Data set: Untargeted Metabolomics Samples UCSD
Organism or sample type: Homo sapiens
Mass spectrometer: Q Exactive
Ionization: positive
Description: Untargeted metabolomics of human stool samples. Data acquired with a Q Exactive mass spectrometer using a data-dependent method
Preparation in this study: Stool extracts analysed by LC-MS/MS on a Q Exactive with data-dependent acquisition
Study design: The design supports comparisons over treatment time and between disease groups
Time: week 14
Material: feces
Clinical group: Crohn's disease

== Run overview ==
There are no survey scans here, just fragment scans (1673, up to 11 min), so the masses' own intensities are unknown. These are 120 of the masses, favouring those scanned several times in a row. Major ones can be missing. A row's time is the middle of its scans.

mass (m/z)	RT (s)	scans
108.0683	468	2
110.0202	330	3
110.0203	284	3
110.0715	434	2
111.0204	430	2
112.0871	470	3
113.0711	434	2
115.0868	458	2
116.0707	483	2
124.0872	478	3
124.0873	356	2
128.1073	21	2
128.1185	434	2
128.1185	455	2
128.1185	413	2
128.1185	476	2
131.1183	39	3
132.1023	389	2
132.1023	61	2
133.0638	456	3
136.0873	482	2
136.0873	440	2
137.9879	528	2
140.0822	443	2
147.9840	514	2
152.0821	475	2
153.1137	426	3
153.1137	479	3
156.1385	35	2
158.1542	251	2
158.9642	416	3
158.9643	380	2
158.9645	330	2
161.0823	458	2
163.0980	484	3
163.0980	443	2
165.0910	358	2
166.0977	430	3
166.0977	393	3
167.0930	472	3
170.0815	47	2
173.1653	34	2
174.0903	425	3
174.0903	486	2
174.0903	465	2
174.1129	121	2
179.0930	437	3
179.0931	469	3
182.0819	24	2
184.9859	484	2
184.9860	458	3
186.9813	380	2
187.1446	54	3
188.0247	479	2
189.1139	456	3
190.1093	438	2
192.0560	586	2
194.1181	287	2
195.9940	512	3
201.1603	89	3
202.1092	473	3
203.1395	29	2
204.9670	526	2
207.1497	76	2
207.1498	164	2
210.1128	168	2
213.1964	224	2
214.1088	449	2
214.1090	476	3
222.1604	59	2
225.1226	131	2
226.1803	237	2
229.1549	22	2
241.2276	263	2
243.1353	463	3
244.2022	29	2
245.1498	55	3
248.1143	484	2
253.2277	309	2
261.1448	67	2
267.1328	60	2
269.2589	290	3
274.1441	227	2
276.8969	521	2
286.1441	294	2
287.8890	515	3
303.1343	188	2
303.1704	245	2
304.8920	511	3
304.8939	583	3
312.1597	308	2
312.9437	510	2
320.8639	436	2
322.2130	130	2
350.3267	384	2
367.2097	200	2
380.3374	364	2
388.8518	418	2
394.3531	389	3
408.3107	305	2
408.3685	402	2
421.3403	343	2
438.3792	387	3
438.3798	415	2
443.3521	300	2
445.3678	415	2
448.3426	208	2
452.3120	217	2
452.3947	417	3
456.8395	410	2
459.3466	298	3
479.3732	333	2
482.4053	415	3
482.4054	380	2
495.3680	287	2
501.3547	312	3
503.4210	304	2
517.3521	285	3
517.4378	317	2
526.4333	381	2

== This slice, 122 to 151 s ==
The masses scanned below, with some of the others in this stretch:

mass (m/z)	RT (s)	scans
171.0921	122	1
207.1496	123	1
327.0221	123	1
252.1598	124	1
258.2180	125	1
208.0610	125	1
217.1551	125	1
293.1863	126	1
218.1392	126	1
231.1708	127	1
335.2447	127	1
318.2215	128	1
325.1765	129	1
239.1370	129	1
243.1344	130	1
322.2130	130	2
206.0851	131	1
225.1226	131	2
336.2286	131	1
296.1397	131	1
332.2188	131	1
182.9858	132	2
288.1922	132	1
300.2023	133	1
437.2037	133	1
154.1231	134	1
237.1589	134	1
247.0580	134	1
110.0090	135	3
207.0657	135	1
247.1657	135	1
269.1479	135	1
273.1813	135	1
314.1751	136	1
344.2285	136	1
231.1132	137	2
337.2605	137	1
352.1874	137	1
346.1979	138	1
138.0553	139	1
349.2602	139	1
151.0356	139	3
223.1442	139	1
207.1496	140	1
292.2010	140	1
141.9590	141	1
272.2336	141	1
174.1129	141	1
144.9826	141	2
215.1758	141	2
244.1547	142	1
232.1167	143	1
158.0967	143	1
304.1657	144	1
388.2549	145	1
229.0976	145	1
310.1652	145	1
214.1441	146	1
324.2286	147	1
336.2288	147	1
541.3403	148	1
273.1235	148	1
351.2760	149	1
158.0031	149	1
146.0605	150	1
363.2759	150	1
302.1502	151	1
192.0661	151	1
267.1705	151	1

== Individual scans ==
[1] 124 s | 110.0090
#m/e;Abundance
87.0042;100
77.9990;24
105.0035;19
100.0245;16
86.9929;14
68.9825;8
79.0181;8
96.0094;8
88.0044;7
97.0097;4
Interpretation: Probably not a sample metabolite as such: magnesium adduct ion, MgC3H4NO2+.

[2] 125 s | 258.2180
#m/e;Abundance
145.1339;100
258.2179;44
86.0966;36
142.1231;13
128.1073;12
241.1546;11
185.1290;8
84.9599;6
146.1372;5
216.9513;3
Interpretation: C13H28N3O2+; most likely C13H27N3O2 as [M+H]+. No structure assigned. Likely class: Carboxylic acids and derivatives.
Peak assignments:
258.2179: C13H28N3O2+ precursor
185.1290: C9H17N2O2+
145.1339: C7H17N2O+
142.1231: C8H16NO+
128.1073: C7H14NO+
86.0966: C5H12N+
Chance of each structure for C13H27N3O2 [M+H]+:
CCC(C)C(N)C(=O)NCCCCCNC(C)=O (in silico): 14%
something else: 86%

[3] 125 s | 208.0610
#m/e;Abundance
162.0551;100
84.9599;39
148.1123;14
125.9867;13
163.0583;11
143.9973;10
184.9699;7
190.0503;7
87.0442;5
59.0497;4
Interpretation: Ion formula C10H10NO4+; adduct and structure open. A better scan would help confirm this.
Peak assignments:
190.0503: C10H8NO3+
162.0551: C9H8NO2+
87.0442: C4H7O2+

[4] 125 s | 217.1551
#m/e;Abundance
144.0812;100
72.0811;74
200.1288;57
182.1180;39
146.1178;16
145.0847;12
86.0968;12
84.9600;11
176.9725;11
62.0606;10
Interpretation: C10H21N2O3+; most likely C10H20N2O3 as [M+H]+. No structure assigned.
Peak assignments:
200.1288: C10H18NO3+
182.1180: C10H16NO2+
146.1178: C7H16NO2+
86.0968: C5H12N+
72.0811: C4H10N+
62.0606: C2H8NO+

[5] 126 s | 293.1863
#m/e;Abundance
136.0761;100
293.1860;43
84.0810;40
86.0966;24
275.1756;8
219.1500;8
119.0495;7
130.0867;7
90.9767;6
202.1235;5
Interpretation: C16H25N2O3+; most likely C16H24N2O3 as [M+H]+. No structure assigned.
Peak assignments:
293.1860: C16H25N2O3+ precursor
275.1756: C16H23N2O2+
219.1500: C13H19N2O+
202.1235: C13H16NO+
136.0761: C8H10NO+
130.0867: C6H12NO2+
119.0495: C8H7O+
86.0966: C5H12N+
84.0810: C5H10N+

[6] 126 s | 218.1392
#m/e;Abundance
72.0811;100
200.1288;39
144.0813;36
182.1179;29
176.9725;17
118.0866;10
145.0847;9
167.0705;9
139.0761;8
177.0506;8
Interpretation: Ion formula C10H20NO4+; adduct and structure open.
Peak assignments:
200.1288: C10H18NO3+
182.1179: C10H16NO2+
139.0761: C8H11O2+
118.0866: C5H12NO2+
72.0811: C4H10N+

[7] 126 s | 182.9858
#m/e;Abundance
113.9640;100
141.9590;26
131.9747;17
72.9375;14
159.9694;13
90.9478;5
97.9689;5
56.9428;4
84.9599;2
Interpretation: Likely inorganic or metal-containing ion.

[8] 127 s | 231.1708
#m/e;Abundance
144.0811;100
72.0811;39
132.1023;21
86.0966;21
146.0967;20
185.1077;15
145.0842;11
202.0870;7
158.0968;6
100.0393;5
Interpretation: Ion formula C11H23N2O3+; adduct and structure open. A better scan would help confirm this. Much of the strong signal is not assigned to this ion.

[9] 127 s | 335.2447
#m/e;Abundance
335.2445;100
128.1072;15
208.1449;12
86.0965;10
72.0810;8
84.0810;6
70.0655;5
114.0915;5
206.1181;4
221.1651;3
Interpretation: Low-mass fragments fit 128.1072 C7H14NO+, 114.0915 C6H12NO+, 86.0965 C5H12N+, 84.0810 C5H10N+, 72.0810 C4H10N+, 70.0655 C4H8N+. Often a marker: 86.0965 (leucine or isoleucine immonium), 84.0810 (lysine or pipecolate immonium), 70.0655 (proline immonium); isomers are possible. Formula candidates: C18H31N4O2+ 0.31.

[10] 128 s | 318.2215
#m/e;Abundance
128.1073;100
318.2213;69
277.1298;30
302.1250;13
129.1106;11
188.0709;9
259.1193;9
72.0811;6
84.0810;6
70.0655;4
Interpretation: Low-mass fragments fit 128.1073 C7H14NO+, 84.0810 C5H10N+, 72.0811 C4H10N+.

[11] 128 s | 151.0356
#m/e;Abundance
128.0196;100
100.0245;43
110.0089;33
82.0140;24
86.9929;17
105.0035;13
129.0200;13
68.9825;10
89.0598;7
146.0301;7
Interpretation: Probably not a sample metabolite as such: magnesium adduct ion, MgC5H7N2O2+.

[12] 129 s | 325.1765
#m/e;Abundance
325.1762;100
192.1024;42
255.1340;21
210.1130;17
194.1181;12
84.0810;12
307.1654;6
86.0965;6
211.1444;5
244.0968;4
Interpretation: Tentative composition C16H25N2O5+. A better scan would help confirm this.
Peak assignments:
325.1762: C16H25N2O5+ precursor
307.1654: C16H23N2O4+
255.1340: C12H19N2O4+
244.0968: C14H14NO3+
211.1444: C11H19N2O2+
210.1130: C11H16NO3+
194.1181: C11H16NO2+
192.1024: C11H14NO2+
86.0965: C5H12N+
84.0810: C5H10N+

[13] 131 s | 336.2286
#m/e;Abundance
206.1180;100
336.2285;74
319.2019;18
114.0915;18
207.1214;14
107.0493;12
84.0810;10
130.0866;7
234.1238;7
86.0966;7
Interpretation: C18H30N3O3+; most likely C18H29N3O3 as [M+H]+. No structure assigned. Likely class: Phenols.
Peak assignments:
336.2285: C18H30N3O3+ precursor
319.2019: C18H27N2O3+
234.1238: C12H16N3O2+
206.1180: C12H16NO2+
130.0866: C6H12NO2+
114.0915: C6H12NO+
107.0493: C7H7O+
86.0966: C5H12N+
84.0810: C5H10N+
Chance of each structure for C18H29N3O3 [M+H]+:
CC(=O)NCCCCNCCCNC(=O)CCc1ccc(O)cc1 (in silico): 20%
something else: 80%

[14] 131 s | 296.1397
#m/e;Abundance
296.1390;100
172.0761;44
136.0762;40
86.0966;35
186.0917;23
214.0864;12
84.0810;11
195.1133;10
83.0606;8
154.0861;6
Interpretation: C17H18N3O2+; most likely C17H17N3O2 as [M+H]+. No structure assigned. Likely class: Indoles and derivatives.
Peak assignments:
296.1390: C17H18N3O2+ precursor
214.0864: C13H12NO2+
186.0917: C12H12NO+
172.0761: C11H10NO+
154.0861: C8H12NO2+
136.0762: C8H10NO+
86.0966: C5H12N+
84.0810: C5H10N+
83.0606: C4H7N2+
Chance of each structure for C17H17N3O2 [M+H]+:
Cc1nccn1CC1CCc2[nH]c3cc(O)ccc3c2C1=O: 15%
Cc1nccn1CC1CCc2[nH]c3ccc(O)cc3c2C1=O: 13%
Cc1nccn1CC1CCc2[nH]c3c(O)cccc3c2C1=O (in silico): 7%
something else: 65%

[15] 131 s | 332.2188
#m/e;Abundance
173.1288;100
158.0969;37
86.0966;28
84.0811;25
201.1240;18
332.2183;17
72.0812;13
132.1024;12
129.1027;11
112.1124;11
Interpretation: Tentative composition C15H30N3O5+.
Peak assignments:
332.2183: C15H30N3O5+ precursor
201.1240: C9H17N2O3+
173.1288: C8H17N2O2+
158.0969: C11H12N+
132.1024: C6H14NO2+
129.1027: C6H13N2O+
112.1124: C7H14N+
86.0966: C5H12N+
84.0811: C5H10N+
72.0812: C4H10N+
Chance of each structure for C15H29N3O5 [M+H]+:
Ser-Leu-Leu, CC(C)CC(NC(=O)C(CC(C)C)NC(=O)C(N)CO)C(=O)O: 13%
Ser-Ile-Ile, CCC(C)C(NC(=O)C(NC(=O)C(N)CO)C(C)CC)C(=O)O: 12%
Ser-Ile-Leu, CCC(C)C(NC(=O)C(N)CO)C(=O)NC(CC(C)C)C(=O)O: 11%
Ser-Leu-Ile, CCC(C)C(NC(=O)C(CC(C)C)NC(=O)C(N)CO)C(=O)O: 7%
Thr-Val-Ile, CCC(C)C(NC(=O)C(NC(=O)C(N)C(C)O)C(C)C)C(=O)O: 7%
something else: 50%

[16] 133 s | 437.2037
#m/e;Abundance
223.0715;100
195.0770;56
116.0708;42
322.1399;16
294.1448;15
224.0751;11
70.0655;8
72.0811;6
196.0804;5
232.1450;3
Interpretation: Tentative composition C20H29N4O7+.
Peak assignments:
322.1399: C15H20N3O5+
294.1448: C14H20N3O4+
223.0715: C10H11N2O4+
195.0770: C9H11N2O3+
116.0708: C5H10NO2+
72.0811: C4H10N+
70.0655: C4H8N+

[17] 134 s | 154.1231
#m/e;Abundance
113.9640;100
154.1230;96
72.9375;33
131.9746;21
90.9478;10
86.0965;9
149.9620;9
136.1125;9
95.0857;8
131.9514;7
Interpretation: Tentative composition C9H16NO+. A better scan would help confirm this. Much of the strong signal is not assigned to this ion.

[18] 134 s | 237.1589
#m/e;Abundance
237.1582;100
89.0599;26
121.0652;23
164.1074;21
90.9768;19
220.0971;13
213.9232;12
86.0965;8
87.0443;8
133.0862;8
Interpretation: Low-mass fragments fit 164.1074 C10H14NO+, 121.0652 C8H9O+, 89.0599 C4H9O2+, 87.0443 C4H7O2+, 86.0965 C5H12N+. Often a marker: 89.0599 (polyethylene glycol unit), 86.0965 (leucine or isoleucine immonium); isomers are possible.

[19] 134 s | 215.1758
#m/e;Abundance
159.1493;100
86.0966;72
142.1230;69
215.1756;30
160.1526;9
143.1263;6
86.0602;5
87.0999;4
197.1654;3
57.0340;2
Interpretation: Likely N-[5-(propanoylamino)pentyl]propanamide, CCC(=O)NCCCCCNC(=O)CC (C11H22N2O2, [M+H]+). Likely class: Carboxylic acids and derivatives.
Peak assignments:
215.1756: C11H23N2O2+ precursor
159.1493: C8H19N2O+ (piece *NCCCCCNC(=O)CC)
142.1230: C8H16NO+ (piece *CCCCCNC(=O)CC)
86.0966: C5H12N+
86.0602: C4H8NO+ (piece *CNC(=O)CC)
Chance of each structure for C11H22N2O2 [M+H]+:
N-[5-(propanoylamino)pentyl]propanamide, CCC(=O)NCCCCCNC(=O)CC: 74%
something else: 26%

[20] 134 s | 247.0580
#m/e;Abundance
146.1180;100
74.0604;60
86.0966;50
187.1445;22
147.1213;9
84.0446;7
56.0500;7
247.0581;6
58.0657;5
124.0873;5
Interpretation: Low-mass fragments fit 86.0966 C5H12N+, 84.0446 C4H6NO+, 74.0604 C3H8NO+, 58.0657 C3H8N+, 56.0500 C3H6N+. Often a marker: 86.0966 (leucine or isoleucine immonium); isomers are possible.

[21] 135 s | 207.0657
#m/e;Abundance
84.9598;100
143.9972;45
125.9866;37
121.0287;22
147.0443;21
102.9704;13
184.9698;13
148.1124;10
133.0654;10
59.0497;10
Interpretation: Probably not a sample metabolite as such: calcium adduct ion, CaC5H15N2O4+.

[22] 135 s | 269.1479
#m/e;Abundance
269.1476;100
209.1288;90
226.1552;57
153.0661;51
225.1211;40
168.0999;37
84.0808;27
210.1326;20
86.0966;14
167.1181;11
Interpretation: C11H22N2NaO4+; most likely C11H22N2O4 as [M+Na]+. No structure assigned. Likely class: Carboxylic acids and derivatives. A better scan would help confirm this.
Peak assignments:
269.1476: C11H22N2NaO4+ precursor
225.1211: C9H18N2NaO3+
209.1288: C11H17N2O2+
168.0999: C7H15NNaO2+
167.1181: C9H15N2O+
86.0966: C5H12N+
84.0808: C5H10N+

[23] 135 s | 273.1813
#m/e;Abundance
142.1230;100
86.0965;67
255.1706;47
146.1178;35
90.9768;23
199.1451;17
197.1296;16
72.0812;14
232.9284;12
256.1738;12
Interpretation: C13H25N2O4+; most likely C13H24N2O4 as [M+H]+. No structure assigned. Likely class: Carboxylic acids and derivatives.
Peak assignments:
255.1706: C13H23N2O3+
199.1451: C10H19N2O2+
197.1296: C10H17N2O2+
146.1178: C7H16NO2+
142.1230: C8H16NO+
86.0965: C5H12N+
72.0812: C4H10N+

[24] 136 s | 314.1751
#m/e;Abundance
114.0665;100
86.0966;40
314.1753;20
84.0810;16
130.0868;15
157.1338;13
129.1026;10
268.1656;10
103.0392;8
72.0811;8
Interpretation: Tentative composition C19H24NO3+. A better scan would help confirm this.

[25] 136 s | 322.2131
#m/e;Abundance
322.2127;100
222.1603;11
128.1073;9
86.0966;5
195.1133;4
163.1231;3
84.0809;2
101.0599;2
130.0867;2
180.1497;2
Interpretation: C17H28N3O3+; most likely C17H27N3O3 as [M+H]+. No structure assigned.
Peak assignments:
322.2127: C17H28N3O3+ precursor
222.1603: C12H20N3O+
195.1133: C10H15N2O2+
180.1497: C10H18N3+
163.1231: C10H15N2+
130.0867: C6H12NO2+
128.1073: C7H14NO+
101.0599: C5H9O2+
86.0966: C5H12N+
84.0809: C5H10N+

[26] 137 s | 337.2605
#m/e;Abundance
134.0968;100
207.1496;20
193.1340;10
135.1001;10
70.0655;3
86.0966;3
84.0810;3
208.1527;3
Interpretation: Formula candidates: C18H33N4O2+ 0.70. If right, neutral C18H32N4O2, [M+H]+. Under C18H33N4O2+: assigned product ions: 207.1496 C12H19N2O+, 193.1340 C11H17N2O+, 134.0968 C9H12N+.

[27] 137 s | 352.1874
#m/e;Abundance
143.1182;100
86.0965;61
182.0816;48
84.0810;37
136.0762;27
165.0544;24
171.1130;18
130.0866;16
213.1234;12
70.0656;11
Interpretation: C17H26N3O5+; most likely C17H25N3O5 as [M+H]+. No structure assigned.
Peak assignments:
213.1234: C10H17N2O3+
182.0816: C9H12NO3+
171.1130: C8H15N2O2+
165.0544: C9H9O3+
143.1182: C7H15N2O+
136.0762: C8H10NO+
130.0866: C6H12NO2+
86.0965: C5H12N+
84.0810: C5H10N+
70.0656: C4H8N+
Chance of each structure for C17H25N3O5 [M+H]+:
Gly-Leu-Tyr, CC(C)CC(NC(=O)CN)C(=O)NC(Cc1ccc(O)cc1)C(=O)O: 20%
Gly-Ile-Tyr, CCC(C)C(NC(=O)CN)C(=O)NC(Cc1ccc(O)cc1)C(=O)O: 12%
something else: 68%

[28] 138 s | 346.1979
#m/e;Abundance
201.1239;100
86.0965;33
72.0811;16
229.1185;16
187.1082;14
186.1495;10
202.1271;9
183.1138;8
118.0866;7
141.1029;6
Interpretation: [M+H]+ of C15H27N3O6; a weak lead is Asp-Leu-Val, CC(C)CC(NC(=O)C(N)CC(=O)O)C(=O)NC(C(=O)O)C(C)C or something close to it.
Peak assignments:
229.1185: C10H17N2O4+
201.1239: C9H17N2O3+
187.1082: C8H15N2O3+
186.1495: C10H20NO2+
183.1138: C9H15N2O2+
141.1029: C7H13N2O+
118.0866: C5H12NO2+
86.0965: C5H12N+
72.0811: C4H10N+
Chance of each structure for C15H27N3O6 [M+H]+:
Asp-Leu-Val, CC(C)CC(NC(=O)C(N)CC(=O)O)C(=O)NC(C(=O)O)C(C)C: 8%
Asp-Ile-Val, CCC(C)C(NC(=O)C(N)CC(=O)O)C(=O)NC(C(=O)O)C(C)C: 7%
something else: 85%

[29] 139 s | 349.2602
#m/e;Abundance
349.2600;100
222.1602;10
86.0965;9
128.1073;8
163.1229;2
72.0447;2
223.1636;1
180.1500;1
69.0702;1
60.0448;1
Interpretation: Formula candidates: C19H33N4O2+ 0.75. If right, neutral C19H32N4O2, [M+H]+. Under C19H33N4O2+: fragments: 222.1602 C12H20N3O+, 180.1500 C10H18N3+, 163.1229 C10H15N2+, 128.1073 C7H14NO+, 86.0965 C5H12N+, 72.0447 C3H6NO+, 69.0702 C5H9+, 60.0448 C2H6NO+.

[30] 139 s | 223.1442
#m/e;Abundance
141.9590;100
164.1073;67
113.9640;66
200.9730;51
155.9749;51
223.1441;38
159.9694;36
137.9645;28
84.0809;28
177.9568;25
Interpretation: Low-mass fragments fit 164.1073 C10H14NO+, 84.0809 C5H10N+. Often a marker: 84.0809 (lysine or pipecolate immonium); isomers are possible.

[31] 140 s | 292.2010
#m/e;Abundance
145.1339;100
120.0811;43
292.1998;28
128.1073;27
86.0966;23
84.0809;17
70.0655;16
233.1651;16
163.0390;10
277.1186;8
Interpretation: Low-mass fragments fit 145.1339 C7H17N2O+, 128.1073 C7H14NO+, 120.0811 C8H10N+, 86.0966 C5H12N+, 84.0809 C5H10N+, 70.0655 C4H8N+. Often a marker: 120.0811 (phenylalanine immonium), 86.0966 (leucine or isoleucine immonium), 84.0809 (lysine or pipecolate immonium); isomers are possible.

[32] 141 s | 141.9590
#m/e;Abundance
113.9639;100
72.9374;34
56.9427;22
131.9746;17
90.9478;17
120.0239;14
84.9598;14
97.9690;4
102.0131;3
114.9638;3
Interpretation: Likely inorganic or metal-containing ion.

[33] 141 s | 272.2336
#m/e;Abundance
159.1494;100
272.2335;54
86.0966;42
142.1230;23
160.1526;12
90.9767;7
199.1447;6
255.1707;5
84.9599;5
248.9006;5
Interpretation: C14H30N3O2+; most likely C14H29N3O2 as [M+H]+. No structure assigned.
Peak assignments:
272.2335: C14H30N3O2+ precursor
199.1447: C10H19N2O2+
159.1494: C8H19N2O+
142.1230: C8H16NO+
86.0966: C5H12N+

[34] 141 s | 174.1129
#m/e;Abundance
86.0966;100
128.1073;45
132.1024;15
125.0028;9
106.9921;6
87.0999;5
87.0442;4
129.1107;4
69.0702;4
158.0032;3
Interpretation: Level 2: N-acetyl-l-leucine | C8H15NO3 | [M+H]+ | CC(=O)NC(CC(C)C)C(=O)O Alternative with the same formula: N-Acetyl-D-allo-isoleucine (CCC(C)C(NC(C)=O)C(=O)O).
Peak assignments:
132.1024: C6H14NO2+
128.1073: C7H14NO+
86.0966: C5H12N+

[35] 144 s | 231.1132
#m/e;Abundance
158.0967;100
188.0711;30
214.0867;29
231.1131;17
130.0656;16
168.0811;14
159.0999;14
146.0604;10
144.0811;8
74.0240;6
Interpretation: Neutral formula C13H14N2O2 ([M+H]+); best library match Tetrahydroharman-3-carboxylic acid, SMILES CC1NC(C(=O)O)Cc2c1[nH]c1ccccc21. Class: Alkaloids and derivatives / Harmala alkaloids.
Peak assignments:
231.1131: C13H15N2O2+ precursor
214.0867: C13H12NO2+
188.0711: C11H10NO2+
168.0811: C12H10N+
158.0967: C11H12N+
146.0604: C9H8NO+
144.0811: C10H10N+
130.0656: C9H8N+ indolylmethyl (quinolinium)
74.0240: C2H4NO2+

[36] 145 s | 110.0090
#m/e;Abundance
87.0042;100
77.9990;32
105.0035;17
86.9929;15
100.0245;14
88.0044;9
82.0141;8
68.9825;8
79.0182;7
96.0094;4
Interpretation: Probably not a sample metabolite as such: magnesium adduct ion, MgC3H4NO2+.

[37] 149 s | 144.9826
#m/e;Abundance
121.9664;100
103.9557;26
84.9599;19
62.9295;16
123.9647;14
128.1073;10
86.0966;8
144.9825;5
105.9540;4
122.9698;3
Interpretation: Likely inorganic or metal-containing ion.

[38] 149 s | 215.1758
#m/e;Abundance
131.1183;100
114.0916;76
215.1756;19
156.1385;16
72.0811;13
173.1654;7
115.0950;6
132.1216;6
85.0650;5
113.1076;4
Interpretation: C11H23N2O2+; most likely C11H22N2O2 as [M+H]+. No structure assigned.
Peak assignments:
215.1756: C11H23N2O2+ precursor
173.1654: C9H21N2O+
156.1385: C9H18NO+
131.1183: C6H15N2O+
114.0916: C6H12NO+
113.1076: C6H13N2+
85.0650: C5H9O+
72.0811: C4H10N+

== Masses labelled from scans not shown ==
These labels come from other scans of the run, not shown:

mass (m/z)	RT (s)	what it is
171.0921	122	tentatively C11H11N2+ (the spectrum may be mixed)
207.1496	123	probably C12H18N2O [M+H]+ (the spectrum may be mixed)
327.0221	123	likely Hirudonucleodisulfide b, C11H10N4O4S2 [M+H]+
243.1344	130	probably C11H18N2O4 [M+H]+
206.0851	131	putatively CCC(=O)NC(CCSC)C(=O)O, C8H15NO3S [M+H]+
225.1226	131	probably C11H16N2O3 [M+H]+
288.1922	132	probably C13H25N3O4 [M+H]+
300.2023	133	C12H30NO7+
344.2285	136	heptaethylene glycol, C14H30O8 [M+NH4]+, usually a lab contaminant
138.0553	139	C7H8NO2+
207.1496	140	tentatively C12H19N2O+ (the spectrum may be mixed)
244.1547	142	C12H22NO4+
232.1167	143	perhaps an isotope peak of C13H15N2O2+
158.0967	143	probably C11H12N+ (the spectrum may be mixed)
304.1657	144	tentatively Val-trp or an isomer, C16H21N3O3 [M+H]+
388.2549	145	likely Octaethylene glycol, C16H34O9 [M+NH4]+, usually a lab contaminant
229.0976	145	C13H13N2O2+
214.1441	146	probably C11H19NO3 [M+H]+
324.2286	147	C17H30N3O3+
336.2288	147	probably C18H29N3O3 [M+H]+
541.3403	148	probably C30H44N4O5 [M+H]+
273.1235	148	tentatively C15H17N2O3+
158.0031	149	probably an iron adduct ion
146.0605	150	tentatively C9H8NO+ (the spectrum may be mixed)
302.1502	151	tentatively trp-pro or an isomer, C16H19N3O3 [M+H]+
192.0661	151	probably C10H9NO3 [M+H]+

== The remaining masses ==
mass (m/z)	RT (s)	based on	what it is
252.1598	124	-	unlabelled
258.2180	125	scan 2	probably C13H27N3O2 [M+H]+
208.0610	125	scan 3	probably C10H10NO4+
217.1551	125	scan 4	probably C10H20N2O3 [M+H]+
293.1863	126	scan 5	probably C16H24N2O3 [M+H]+
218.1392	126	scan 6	C10H20NO4+
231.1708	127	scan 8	probably C11H23N2O3+ (the spectrum may be mixed)
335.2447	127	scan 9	unlabelled
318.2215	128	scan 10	unlabelled
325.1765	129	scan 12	tentatively C16H25N2O5+
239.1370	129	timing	probably [M+Na]+ of the molecule that gives 217.1551 (C10H20N2O3)
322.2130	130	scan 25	probably C17H27N3O3 [M+H]+
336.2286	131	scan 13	probably C18H29N3O3 [M+H]+
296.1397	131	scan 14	probably C17H17N3O2 [M+H]+
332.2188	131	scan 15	tentatively C15H30N3O5+
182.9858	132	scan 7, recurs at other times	probably an inorganic or metal-containing ion (perhaps background, or a peak's tail)
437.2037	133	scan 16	tentatively C20H29N4O7+
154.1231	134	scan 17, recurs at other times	tentatively C9H16NO+ (the spectrum may be mixed) (perhaps background, or a peak's tail)
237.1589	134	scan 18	unlabelled
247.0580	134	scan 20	unlabelled
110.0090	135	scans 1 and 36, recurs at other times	probably a magnesium adduct ion (perhaps background, or a peak's tail)
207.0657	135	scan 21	probably a calcium adduct ion
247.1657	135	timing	probably [M+H]+ of the molecule that gives 269.1479 (C11H22N2O4)
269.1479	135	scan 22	probably C11H22N2O4 [M+Na]+
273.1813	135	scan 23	probably C13H24N2O4 [M+H]+
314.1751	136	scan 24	tentatively C19H24NO3+
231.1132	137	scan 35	putatively Tetrahydroharman-3-carboxylic acid, C13H14N2O2 [M+H]+
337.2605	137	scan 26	unlabelled
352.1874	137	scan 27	probably C17H25N3O5 [M+H]+
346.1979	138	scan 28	tentatively Asp-Leu-Val or an isomer, C15H27N3O6 [M+H]+
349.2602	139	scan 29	unlabelled
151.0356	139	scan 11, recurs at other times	probably a magnesium adduct ion (perhaps background, or a peak's tail)
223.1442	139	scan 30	unlabelled
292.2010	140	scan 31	unlabelled
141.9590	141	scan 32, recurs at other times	probably an inorganic or metal-containing ion (perhaps background, or a peak's tail)
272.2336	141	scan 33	probably C14H29N3O2 [M+H]+
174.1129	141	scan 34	putatively N-acetyl-l-leucine or an isomer, C8H15NO3 [M+H]+
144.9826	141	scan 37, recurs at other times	probably an inorganic or metal-containing ion (perhaps background, or a peak's tail)
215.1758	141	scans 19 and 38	likely N-[5-(propanoylamino)pentyl]propanamide, C11H22N2O2 [M+H]+, usually a lab contaminant
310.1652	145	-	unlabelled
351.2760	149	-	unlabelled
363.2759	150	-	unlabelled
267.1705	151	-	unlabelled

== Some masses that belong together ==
- At 125 s, 2 masses probably come from one molecule, C10H20N2O3: 217.1551 [M+H]+ and 239.1370 [M+Na]+.
- At 135 s, 2 masses probably come from one molecule, C11H22N2O4: 269.1479 [M+Na]+ and 247.1657 [M+H]+.